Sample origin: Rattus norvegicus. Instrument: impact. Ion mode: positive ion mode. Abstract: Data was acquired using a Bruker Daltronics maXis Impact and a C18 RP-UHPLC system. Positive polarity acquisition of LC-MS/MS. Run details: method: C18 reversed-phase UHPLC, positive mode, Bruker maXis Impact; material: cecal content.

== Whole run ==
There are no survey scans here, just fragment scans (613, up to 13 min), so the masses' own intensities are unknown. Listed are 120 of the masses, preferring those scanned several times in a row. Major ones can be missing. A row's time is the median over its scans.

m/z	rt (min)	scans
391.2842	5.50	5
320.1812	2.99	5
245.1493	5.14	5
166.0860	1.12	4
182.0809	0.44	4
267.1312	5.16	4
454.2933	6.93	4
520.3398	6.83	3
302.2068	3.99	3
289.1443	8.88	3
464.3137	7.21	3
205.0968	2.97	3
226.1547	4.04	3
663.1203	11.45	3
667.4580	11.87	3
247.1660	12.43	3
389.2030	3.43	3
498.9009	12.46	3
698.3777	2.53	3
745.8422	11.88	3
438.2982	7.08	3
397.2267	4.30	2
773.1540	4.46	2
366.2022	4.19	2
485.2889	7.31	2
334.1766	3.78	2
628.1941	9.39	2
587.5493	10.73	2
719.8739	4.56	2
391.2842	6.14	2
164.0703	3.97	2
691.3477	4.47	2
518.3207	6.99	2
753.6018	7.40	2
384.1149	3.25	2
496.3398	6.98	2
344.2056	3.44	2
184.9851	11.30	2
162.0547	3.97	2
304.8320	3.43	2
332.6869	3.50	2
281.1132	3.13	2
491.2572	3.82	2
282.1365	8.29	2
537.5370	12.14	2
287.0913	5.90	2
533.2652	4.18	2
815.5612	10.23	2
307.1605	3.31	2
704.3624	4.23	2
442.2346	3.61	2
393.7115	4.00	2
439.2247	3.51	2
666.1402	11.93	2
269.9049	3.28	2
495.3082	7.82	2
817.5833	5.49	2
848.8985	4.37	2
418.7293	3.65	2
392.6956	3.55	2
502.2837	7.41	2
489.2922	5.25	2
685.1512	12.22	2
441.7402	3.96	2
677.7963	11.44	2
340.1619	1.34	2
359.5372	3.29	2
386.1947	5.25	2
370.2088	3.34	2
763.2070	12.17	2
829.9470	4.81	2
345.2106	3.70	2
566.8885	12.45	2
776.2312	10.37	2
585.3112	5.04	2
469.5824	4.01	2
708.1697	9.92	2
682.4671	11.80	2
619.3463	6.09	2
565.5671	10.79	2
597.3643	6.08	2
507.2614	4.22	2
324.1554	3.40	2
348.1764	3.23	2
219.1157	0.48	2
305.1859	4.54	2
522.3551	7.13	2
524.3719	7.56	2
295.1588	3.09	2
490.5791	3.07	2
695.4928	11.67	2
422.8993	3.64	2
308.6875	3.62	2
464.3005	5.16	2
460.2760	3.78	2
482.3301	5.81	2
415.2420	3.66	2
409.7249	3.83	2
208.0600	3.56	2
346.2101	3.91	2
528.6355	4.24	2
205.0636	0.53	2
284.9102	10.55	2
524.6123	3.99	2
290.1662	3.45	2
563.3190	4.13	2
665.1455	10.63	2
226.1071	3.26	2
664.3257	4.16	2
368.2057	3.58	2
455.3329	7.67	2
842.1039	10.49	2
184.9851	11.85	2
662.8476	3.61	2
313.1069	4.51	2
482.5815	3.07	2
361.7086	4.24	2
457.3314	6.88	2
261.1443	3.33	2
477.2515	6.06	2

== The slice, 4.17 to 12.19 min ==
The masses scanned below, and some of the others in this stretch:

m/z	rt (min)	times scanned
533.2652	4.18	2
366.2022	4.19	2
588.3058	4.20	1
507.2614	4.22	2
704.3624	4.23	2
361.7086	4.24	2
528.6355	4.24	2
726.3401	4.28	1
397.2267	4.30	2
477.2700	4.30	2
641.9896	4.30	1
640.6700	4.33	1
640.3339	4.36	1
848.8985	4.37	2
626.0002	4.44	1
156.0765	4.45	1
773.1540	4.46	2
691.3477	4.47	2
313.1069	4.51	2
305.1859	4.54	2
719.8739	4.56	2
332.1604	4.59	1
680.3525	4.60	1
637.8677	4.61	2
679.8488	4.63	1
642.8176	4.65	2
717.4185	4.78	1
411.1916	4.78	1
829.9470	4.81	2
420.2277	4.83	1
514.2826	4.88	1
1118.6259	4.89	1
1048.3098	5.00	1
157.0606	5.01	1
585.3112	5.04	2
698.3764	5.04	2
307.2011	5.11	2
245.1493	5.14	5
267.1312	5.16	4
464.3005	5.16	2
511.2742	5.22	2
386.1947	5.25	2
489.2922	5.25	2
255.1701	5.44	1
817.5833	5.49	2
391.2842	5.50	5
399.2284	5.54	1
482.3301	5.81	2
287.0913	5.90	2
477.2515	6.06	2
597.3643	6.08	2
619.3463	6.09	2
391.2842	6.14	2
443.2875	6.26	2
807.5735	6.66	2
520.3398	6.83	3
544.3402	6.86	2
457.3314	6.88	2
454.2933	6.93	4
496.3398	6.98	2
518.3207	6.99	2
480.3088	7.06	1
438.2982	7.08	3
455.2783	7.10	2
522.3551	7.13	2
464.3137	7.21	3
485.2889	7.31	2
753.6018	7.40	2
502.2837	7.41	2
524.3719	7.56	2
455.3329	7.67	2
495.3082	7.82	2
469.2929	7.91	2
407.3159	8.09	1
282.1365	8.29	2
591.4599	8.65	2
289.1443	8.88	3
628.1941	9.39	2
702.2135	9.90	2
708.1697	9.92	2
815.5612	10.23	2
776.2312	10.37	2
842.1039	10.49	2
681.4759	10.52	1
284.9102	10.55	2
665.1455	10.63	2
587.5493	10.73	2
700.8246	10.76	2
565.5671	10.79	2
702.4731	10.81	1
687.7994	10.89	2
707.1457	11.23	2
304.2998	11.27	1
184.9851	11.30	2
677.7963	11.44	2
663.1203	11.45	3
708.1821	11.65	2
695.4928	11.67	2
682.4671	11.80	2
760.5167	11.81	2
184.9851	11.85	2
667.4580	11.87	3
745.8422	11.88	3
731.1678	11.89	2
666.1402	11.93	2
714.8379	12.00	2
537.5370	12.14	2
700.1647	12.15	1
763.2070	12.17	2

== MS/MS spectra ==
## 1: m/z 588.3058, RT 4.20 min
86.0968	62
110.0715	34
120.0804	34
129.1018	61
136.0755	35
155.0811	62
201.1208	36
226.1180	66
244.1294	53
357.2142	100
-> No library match. No confident formula. Fragments with one fitting formula: 136.0755 C8H10NO+, 120.0804 C8H10N+, 86.0968 C5H12N+. Often a marker: 136.0755 (tyrosine immonium), 120.0804 (phenylalanine immonium), 86.0968 (leucine or isoleucine immonium); isomers are possible.

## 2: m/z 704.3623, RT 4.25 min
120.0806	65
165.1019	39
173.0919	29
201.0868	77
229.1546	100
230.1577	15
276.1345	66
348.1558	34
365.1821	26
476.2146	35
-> Ion C33H50N7O10+, likely [M+H]+ of C33H49N7O10; structure open. (p = 0.97) Class: Polypeptides.

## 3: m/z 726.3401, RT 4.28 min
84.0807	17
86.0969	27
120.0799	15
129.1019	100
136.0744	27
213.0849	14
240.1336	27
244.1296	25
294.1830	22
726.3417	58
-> Tentative composition C33H49N7NaO10+. This ion alone may not settle the call. (p = 0.65)

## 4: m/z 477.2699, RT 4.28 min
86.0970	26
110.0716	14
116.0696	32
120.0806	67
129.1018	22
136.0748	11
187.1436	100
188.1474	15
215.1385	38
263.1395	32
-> Ion C24H37N4O6+, likely [M+H]+ of C24H36N4O6; structure open. (p = 0.94). Class: Polypeptides.
Structure candidates for C24H36N4O6 [M+H]+, most likely first:
  CC(C)CC(NC(=O)C(N)C(C)O)C(=O)NC(Cc1ccccc1)C(=O)N1CCCC1C(=O)O (in silico) 0.10
  CCC(C)C(NC(=O)C(N)C(C)O)C(=O)NC(Cc1ccccc1)C(=O)N1CCCC1C(=O)O (in silico) 0.08
  other 0.82

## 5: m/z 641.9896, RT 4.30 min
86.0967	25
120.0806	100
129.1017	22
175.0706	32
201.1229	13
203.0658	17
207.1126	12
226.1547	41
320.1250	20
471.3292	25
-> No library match. No confident formula. Fragments with one fitting formula: 120.0806 C8H10N+, 86.0967 C5H12N+. Often a marker: 120.0806 (phenylalanine immonium), 86.0967 (leucine or isoleucine immonium); isomers are possible.

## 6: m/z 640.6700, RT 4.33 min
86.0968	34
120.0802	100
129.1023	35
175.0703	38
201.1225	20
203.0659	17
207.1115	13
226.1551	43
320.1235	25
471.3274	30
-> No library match. No confident formula. Fragments with one fitting formula: 129.1023 C6H13N2O+, 120.0802 C8H10N+, 86.0968 C5H12N+. Often a marker: 120.0802 (phenylalanine immonium), 86.0968 (leucine or isoleucine immonium); isomers are possible.

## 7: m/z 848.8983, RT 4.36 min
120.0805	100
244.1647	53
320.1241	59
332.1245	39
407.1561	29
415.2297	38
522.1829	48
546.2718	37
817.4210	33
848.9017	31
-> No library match. No confident formula. Fragments with one fitting formula: 120.0805 C8H10N+. Often a marker: 120.0805 (phenylalanine immonium); isomers are possible.

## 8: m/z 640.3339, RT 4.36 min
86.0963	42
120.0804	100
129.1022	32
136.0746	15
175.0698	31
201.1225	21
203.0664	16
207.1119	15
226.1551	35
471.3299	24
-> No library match. No confident formula. Fragments with one fitting formula: 129.1022 C6H13N2O+, 120.0804 C8H10N+, 86.0963 C5H12N+. Often a marker: 120.0804 (phenylalanine immonium), 86.0963 (leucine or isoleucine immonium); isomers are possible.

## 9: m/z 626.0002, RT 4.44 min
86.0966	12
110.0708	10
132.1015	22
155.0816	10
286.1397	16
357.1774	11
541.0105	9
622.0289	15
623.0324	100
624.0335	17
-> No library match. No confident formula. Fragments with one fitting formula: 110.0708 C5H8N3+, 86.0966 C5H12N+.

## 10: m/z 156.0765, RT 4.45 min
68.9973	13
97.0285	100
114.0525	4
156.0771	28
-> Ion C6H10N3O2+, likely [M+H]+ of C6H9N3O2; structure open. (p = 0.95)

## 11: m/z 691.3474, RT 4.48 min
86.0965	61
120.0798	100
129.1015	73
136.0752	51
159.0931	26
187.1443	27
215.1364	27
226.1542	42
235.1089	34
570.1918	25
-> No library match. No confident formula. Fragments with one fitting formula: 120.0798 C8H10N+, 86.0965 C5H12N+. Often a marker: 120.0798 (phenylalanine immonium), 86.0965 (leucine or isoleucine immonium); isomers are possible.

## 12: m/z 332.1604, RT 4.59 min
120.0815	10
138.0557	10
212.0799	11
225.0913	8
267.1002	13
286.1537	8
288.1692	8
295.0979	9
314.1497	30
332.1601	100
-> Tentative composition C17H22N3O4+. (p = 0.52)

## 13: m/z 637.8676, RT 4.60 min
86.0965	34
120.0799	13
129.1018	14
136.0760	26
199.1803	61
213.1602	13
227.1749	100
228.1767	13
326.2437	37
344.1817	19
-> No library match. No confident formula. Fragments with one fitting formula: 136.0760 C8H10NO+, 120.0799 C8H10N+, 86.0965 C5H12N+. Often a marker: 136.0760 (tyrosine immonium), 86.0965 (leucine or isoleucine immonium); isomers are possible.

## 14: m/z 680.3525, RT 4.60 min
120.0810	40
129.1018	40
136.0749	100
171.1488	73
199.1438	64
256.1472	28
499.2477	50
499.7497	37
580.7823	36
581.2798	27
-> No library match. No confident formula. Fragments with one fitting formula: 120.0810 C8H10N+. Often a marker: 120.0810 (phenylalanine immonium); isomers are possible.

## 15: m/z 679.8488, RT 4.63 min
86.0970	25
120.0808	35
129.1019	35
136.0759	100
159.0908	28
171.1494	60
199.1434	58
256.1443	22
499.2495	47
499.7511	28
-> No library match. No confident formula. Fragments with one fitting formula: 171.1494 C9H19N2O+, 159.0908 C10H11N2+, 136.0759 C8H10NO+, 120.0808 C8H10N+, 86.0970 C5H12N+. Often a marker: 159.0908 (tryptophan immonium), 136.0759 (tyrosine immonium), 120.0808 (phenylalanine immonium); isomers are possible.

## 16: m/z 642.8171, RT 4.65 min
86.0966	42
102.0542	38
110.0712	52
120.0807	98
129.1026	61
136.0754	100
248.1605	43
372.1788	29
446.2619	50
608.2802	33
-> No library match. No confident formula. Fragments with one fitting formula: 129.1026 C6H13N2O+, 120.0807 C8H10N+, 102.0542 C4H8NO2+, 86.0966 C5H12N+. Often a marker: 120.0807 (phenylalanine immonium), 86.0966 (leucine or isoleucine immonium); isomers are possible.

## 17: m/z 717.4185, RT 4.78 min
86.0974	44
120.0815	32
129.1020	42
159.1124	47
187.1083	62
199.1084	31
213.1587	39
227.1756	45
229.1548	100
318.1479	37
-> Ion C36H57N6O9+, likely [M+H]+ of C36H56N6O9; structure open. This scan alone may not settle the call. (p = 0.92)

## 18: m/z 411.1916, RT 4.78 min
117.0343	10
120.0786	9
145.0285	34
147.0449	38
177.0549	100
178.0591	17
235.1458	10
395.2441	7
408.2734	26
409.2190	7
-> Tentatively COc1cc(C=CC(=O)NCCCCNC(=O)C=Cc2ccc(O)cc2)ccc1O (C23H26N2O5, [M+H]+). (p = 0.69). Class: Cinnamic acids and derivatives. This scan alone may not settle the call.
Structure candidates for C23H26N2O5 [M+H]+, most likely first:
  COc1cc(C=CC(=O)NCCCCNC(=O)C=Cc2ccc(O)cc2)ccc1O 0.69
  Coumaroyl feruloylputrescine, COc1cc(C=CC(=O)N(CCCCN)C(=O)C=Cc2ccc(O)cc2)ccc1O 0.04
  other 0.27

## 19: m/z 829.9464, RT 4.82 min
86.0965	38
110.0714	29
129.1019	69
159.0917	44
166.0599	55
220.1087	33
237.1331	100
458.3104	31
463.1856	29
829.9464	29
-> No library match. No confident formula. Fragments with one fitting formula: 166.0599 C7H8N3O2+, 159.0917 C10H11N2+, 86.0965 C5H12N+. Often a marker: 159.0917 (tryptophan immonium), 86.0965 (leucine or isoleucine immonium); isomers are possible.

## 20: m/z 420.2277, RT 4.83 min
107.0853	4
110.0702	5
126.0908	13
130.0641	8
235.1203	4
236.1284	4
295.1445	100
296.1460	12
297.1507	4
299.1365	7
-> Tentative composition C25H30N3O3+. (p = 0.71)

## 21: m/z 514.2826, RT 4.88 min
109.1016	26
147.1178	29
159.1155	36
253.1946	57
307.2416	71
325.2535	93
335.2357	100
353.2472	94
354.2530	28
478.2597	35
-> Ion C26H44NO7S+, likely [M+H]+ of C26H43NO7S; structure open. (p = 0.93). Class: Steroids and steroid derivatives.
Structure candidates for C26H43NO7S [M+H]+, most likely first:
  CC(=CCC(=O)NCCS(=O)(=O)O)C1CCC2C3C(O)C(O)C4CC(O)CCC4(C)C3CCC12C (in silico) 0.20
  CC(C=CC(=O)NCCS(=O)(=O)O)C1CCC2C3C(O)CC4CC(O)CCC4(C)C3CC(O)C12C (in silico) 0.03
  other 0.77

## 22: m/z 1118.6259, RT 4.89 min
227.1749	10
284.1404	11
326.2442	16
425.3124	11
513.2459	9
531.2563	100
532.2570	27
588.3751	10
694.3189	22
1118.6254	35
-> Tentative composition C56H84N11O13+. Much of the strong signal is not assigned to this ion.

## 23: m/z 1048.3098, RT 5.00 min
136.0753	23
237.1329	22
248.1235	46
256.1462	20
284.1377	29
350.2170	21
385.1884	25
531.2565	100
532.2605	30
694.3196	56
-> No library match. No confident formula.

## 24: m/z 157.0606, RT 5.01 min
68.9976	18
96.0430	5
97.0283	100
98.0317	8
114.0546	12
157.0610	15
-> The ion is C6H9N2O3+. (p = 1.00) Class: Diazines. May be an in-source fragment.

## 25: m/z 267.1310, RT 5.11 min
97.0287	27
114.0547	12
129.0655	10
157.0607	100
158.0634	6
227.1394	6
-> The ion is C11H20N2NaO4+. This ion alone may not settle the call. (p = 0.96)

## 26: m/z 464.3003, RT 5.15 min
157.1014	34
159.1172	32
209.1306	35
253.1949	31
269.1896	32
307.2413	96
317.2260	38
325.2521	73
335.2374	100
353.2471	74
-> The ion is C26H42NO6+. (p = 1.00) Class: Steroids and steroid derivatives.

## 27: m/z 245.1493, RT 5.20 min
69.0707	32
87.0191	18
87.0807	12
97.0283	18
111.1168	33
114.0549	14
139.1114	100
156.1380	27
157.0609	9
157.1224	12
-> Ion C11H21N2O4+, likely [M+H]+ of C11H20N2O4; structure open. (p = 0.99). Class: Carboxylic acids and derivatives.
Structure candidates for C11H20N2O4 [M+H]+, most likely first:
  2-(carbamoylcarbamoyl)-2-ethyl-3-methylhexanoic acid, CCCC(C)C(CC)(C(=O)O)C(=O)NC(N)=O 0.46
  CCC(CC)C(CC)(C(=O)O)C(=O)NC(N)=O (in silico) 0.03
  other 0.51

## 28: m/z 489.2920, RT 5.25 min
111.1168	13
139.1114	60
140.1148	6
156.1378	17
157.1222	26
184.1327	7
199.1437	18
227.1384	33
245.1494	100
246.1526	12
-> The ion is C22H41N4O8+. (p = 0.92) Class: Carboxylic acids and derivatives.

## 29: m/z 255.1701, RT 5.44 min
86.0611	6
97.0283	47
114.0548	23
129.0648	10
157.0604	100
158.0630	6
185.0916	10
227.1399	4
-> Ion C13H23N2O3+, likely [M+H]+ of C13H22N2O3; structure open. (p = 0.97) Class: Diazines.

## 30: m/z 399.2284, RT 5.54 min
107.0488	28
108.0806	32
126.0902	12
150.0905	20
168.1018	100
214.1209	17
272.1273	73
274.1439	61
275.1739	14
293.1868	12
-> Ion C23H31N2O4+, likely [M+H]+ of C23H30N2O4; structure open. (p = 0.93)

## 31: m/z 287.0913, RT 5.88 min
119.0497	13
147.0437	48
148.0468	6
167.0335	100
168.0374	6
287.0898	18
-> Level 2: Sakuranetin | C16H14O5 | [M+H]+ | COc1cc(O)c2c(c1)OC(c1ccc(O)cc1)CC2=O. Belongs to Phenylpropanoids and polyketides > Flavonoids.

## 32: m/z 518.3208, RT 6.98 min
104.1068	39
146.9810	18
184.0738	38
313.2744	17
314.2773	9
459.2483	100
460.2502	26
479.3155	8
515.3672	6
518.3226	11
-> C24H50NO7P, [M+Na]+: LPC 16:0 or an isomer (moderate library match). Class: lysophosphatidylcholine.

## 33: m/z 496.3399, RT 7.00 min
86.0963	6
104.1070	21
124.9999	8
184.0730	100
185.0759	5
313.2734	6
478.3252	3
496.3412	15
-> Appears at about the same time as scan 32, and together they fit one molecule, C24H50NO7P, as [M+Na]+ there and [M+H]+ here. LPC 16:0, C24H50NO7P, [M+H]+; lysophosphatidylcholine by its class-specific fragments.

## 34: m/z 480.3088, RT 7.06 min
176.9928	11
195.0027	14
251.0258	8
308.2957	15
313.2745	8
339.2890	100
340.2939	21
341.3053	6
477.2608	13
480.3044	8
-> Lipid: LPE 18:1 (C23H46NO7P, [M+H]+).

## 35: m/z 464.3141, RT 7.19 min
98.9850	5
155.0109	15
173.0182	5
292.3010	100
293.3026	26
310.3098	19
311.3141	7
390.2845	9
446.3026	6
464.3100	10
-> Ion C23H47NO6P+, likely [M+H]+ of C23H46NO6P; structure open. (p = 0.98). Class: Glycerophospholipids.
Structure candidates for C23H46NO6P [M+H]+, most likely first:
  CCCCCC=CCC=CCCCCCCCCNCCOP(=O)(O)OCC(O)CO (in silico) 0.14
  other 0.86

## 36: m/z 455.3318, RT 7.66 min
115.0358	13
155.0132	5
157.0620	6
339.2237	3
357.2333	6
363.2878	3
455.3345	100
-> Ion C24H48NaO6+, likely [M+Na]+ of C24H48O6; structure open. (p = 0.97)

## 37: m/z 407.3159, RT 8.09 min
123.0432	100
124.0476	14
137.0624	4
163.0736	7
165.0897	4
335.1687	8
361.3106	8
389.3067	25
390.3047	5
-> Tentative composition C25H43O4+. The call may need more than this one scan. (p = 0.56)

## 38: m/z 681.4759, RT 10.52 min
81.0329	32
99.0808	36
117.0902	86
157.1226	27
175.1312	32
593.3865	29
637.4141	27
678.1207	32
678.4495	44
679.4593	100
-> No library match. No confident formula. Fragments with one fitting formula: 157.1226 C9H17O2+, 99.0808 C6H11O+.

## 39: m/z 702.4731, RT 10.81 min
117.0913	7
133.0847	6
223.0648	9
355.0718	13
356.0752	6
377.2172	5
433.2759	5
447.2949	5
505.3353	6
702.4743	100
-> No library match. No confident formula. Fragments with one fitting formula: 117.0913 C6H13O2+.

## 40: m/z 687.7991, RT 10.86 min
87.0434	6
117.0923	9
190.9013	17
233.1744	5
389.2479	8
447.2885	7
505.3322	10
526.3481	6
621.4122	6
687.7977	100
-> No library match. No confident formula. Fragments with one fitting formula: 87.0434 C4H7O2+.

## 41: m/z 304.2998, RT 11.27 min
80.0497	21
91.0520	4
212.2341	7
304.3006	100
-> The ion is C21H38N+. (p = 1.00) Class: Pyridines and derivatives.

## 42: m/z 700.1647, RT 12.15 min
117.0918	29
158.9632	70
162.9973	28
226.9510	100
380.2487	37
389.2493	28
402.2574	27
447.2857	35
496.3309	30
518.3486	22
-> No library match. Formula candidates: C34H39BrF3KNO4+, score 1.00. If right, neutral C34H39BrF3NO4, [M+K]+.

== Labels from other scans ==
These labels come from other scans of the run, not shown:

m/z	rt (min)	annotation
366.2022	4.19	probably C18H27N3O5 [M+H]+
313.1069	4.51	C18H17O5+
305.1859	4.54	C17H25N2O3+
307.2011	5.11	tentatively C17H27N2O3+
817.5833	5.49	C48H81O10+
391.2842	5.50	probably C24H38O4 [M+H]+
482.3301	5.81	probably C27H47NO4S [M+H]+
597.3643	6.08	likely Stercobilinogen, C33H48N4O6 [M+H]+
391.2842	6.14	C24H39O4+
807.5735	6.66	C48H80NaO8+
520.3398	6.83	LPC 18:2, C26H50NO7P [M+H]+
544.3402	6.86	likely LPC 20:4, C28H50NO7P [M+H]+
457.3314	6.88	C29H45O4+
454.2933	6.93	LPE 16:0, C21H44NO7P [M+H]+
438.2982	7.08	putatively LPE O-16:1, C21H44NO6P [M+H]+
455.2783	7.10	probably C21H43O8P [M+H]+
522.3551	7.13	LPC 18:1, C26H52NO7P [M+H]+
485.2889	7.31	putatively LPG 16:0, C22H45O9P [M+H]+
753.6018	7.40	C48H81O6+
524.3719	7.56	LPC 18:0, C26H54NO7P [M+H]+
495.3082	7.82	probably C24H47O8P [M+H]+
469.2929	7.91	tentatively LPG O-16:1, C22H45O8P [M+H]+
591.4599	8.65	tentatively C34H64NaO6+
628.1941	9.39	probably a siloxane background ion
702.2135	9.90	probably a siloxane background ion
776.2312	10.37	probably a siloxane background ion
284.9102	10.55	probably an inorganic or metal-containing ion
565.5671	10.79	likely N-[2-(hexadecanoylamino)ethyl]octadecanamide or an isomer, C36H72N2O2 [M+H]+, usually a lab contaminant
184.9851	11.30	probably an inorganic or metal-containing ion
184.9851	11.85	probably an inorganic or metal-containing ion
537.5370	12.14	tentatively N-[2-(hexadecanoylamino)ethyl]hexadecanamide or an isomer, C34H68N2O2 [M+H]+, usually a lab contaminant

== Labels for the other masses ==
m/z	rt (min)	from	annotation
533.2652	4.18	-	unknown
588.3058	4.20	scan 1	unknown
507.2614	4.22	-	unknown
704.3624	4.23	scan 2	probably C33H49N7O10 [M+H]+
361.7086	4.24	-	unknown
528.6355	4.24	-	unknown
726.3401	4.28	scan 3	tentatively C33H49N7NaO10+
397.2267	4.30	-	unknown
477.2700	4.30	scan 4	probably C24H36N4O6 [M+H]+
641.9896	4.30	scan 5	unknown
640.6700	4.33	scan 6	unknown
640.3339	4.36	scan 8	unknown
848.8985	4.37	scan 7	unknown
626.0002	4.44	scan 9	unknown
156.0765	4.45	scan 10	probably C6H9N3O2 [M+H]+
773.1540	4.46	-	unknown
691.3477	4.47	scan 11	unknown
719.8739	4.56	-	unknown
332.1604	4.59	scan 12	tentatively C17H22N3O4+
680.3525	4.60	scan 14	unknown
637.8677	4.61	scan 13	unknown
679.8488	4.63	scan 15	unknown
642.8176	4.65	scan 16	unknown
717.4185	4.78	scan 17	probably C36H56N6O9 [M+H]+
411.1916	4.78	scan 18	tentatively COc1cc(C=CC(=O)NCCCCNC(=O)C=Cc2ccc(O)cc2)ccc1O, C23H26N2O5 [M+H]+
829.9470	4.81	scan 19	unknown
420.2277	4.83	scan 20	tentatively C25H30N3O3+
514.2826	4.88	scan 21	probably C26H43NO7S [M+H]+
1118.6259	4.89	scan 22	tentatively C56H84N11O13+ (the spectrum may be mixed)
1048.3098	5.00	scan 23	unknown
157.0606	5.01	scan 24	C6H9N2O3+
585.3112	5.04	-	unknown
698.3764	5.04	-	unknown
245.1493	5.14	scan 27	probably C11H20N2O4 [M+H]+
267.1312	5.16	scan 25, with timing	probably [M+Na]+ of the molecule that gives 245.1493 (C11H20N2O4)
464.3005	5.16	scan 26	C26H42NO6+
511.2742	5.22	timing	probably [2M+Na]+ of the molecule that gives 245.1493 (C11H20N2O4)
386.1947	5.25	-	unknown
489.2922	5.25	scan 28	C22H41N4O8+
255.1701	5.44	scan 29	probably C13H22N2O3 [M+H]+
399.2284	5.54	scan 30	probably C23H30N2O4 [M+H]+
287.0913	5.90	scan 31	putatively Sakuranetin, C16H14O5 [M+H]+
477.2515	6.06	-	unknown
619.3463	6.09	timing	probably [M+Na]+ of the molecule that gives 597.3643 (likely Stercobilinogen)
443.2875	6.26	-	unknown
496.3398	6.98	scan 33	LPC 16:0, C24H50NO7P [M+H]+
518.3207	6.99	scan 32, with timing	probably [M+Na]+ of the molecule that gives 496.3398 (LPC 16:0)
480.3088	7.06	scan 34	LPE 18:1, C23H46NO7P [M+H]+
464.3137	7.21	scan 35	probably C23H46NO6P [M+H]+
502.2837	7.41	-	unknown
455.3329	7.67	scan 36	probably C24H48O6 [M+Na]+
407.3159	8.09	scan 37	tentatively C25H43O4+
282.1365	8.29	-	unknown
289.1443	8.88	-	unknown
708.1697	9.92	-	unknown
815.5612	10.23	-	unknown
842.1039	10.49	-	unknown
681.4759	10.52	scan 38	unknown
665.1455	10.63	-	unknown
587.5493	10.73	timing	probably [M+Na]+ of the molecule that gives 565.5671 (likely N-[2-(hexadecanoylamino)ethyl]octadecanamide or an isomer), usually a lab contaminant
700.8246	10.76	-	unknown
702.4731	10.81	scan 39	unknown
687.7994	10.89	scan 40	unknown
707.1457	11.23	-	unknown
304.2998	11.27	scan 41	C21H38N+
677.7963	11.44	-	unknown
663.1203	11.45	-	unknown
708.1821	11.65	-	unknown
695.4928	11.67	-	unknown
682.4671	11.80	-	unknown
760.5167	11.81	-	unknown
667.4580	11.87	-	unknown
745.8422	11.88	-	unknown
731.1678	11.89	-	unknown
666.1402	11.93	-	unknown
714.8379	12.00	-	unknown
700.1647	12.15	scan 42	unknown
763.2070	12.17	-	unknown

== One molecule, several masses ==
- At 5.14 min, 3 masses probably come from one molecule, C11H20N2O4: 245.1493 [M+H]+, 267.1312 [M+Na]+ and 511.2742 [2M+Na]+.
- At 6.08 min, 2 masses probably come from one molecule, likely Stercobilinogen (C33H48N4O6): 597.3643 [M+H]+ and 619.3463 [M+Na]+.
- At 6.98 min, 2 masses probably come from one molecule, LPC 16:0 (C24H50NO7P): 496.3398 [M+H]+ and 518.3207 [M+Na]+.
- At 10.79 min, 2 masses probably come from one molecule, likely N-[2-(hexadecanoylamino)ethyl]octadecanamide or an isomer (C36H72N2O2), usually a lab contaminant: 565.5671 [M+H]+ and 587.5493 [M+Na]+.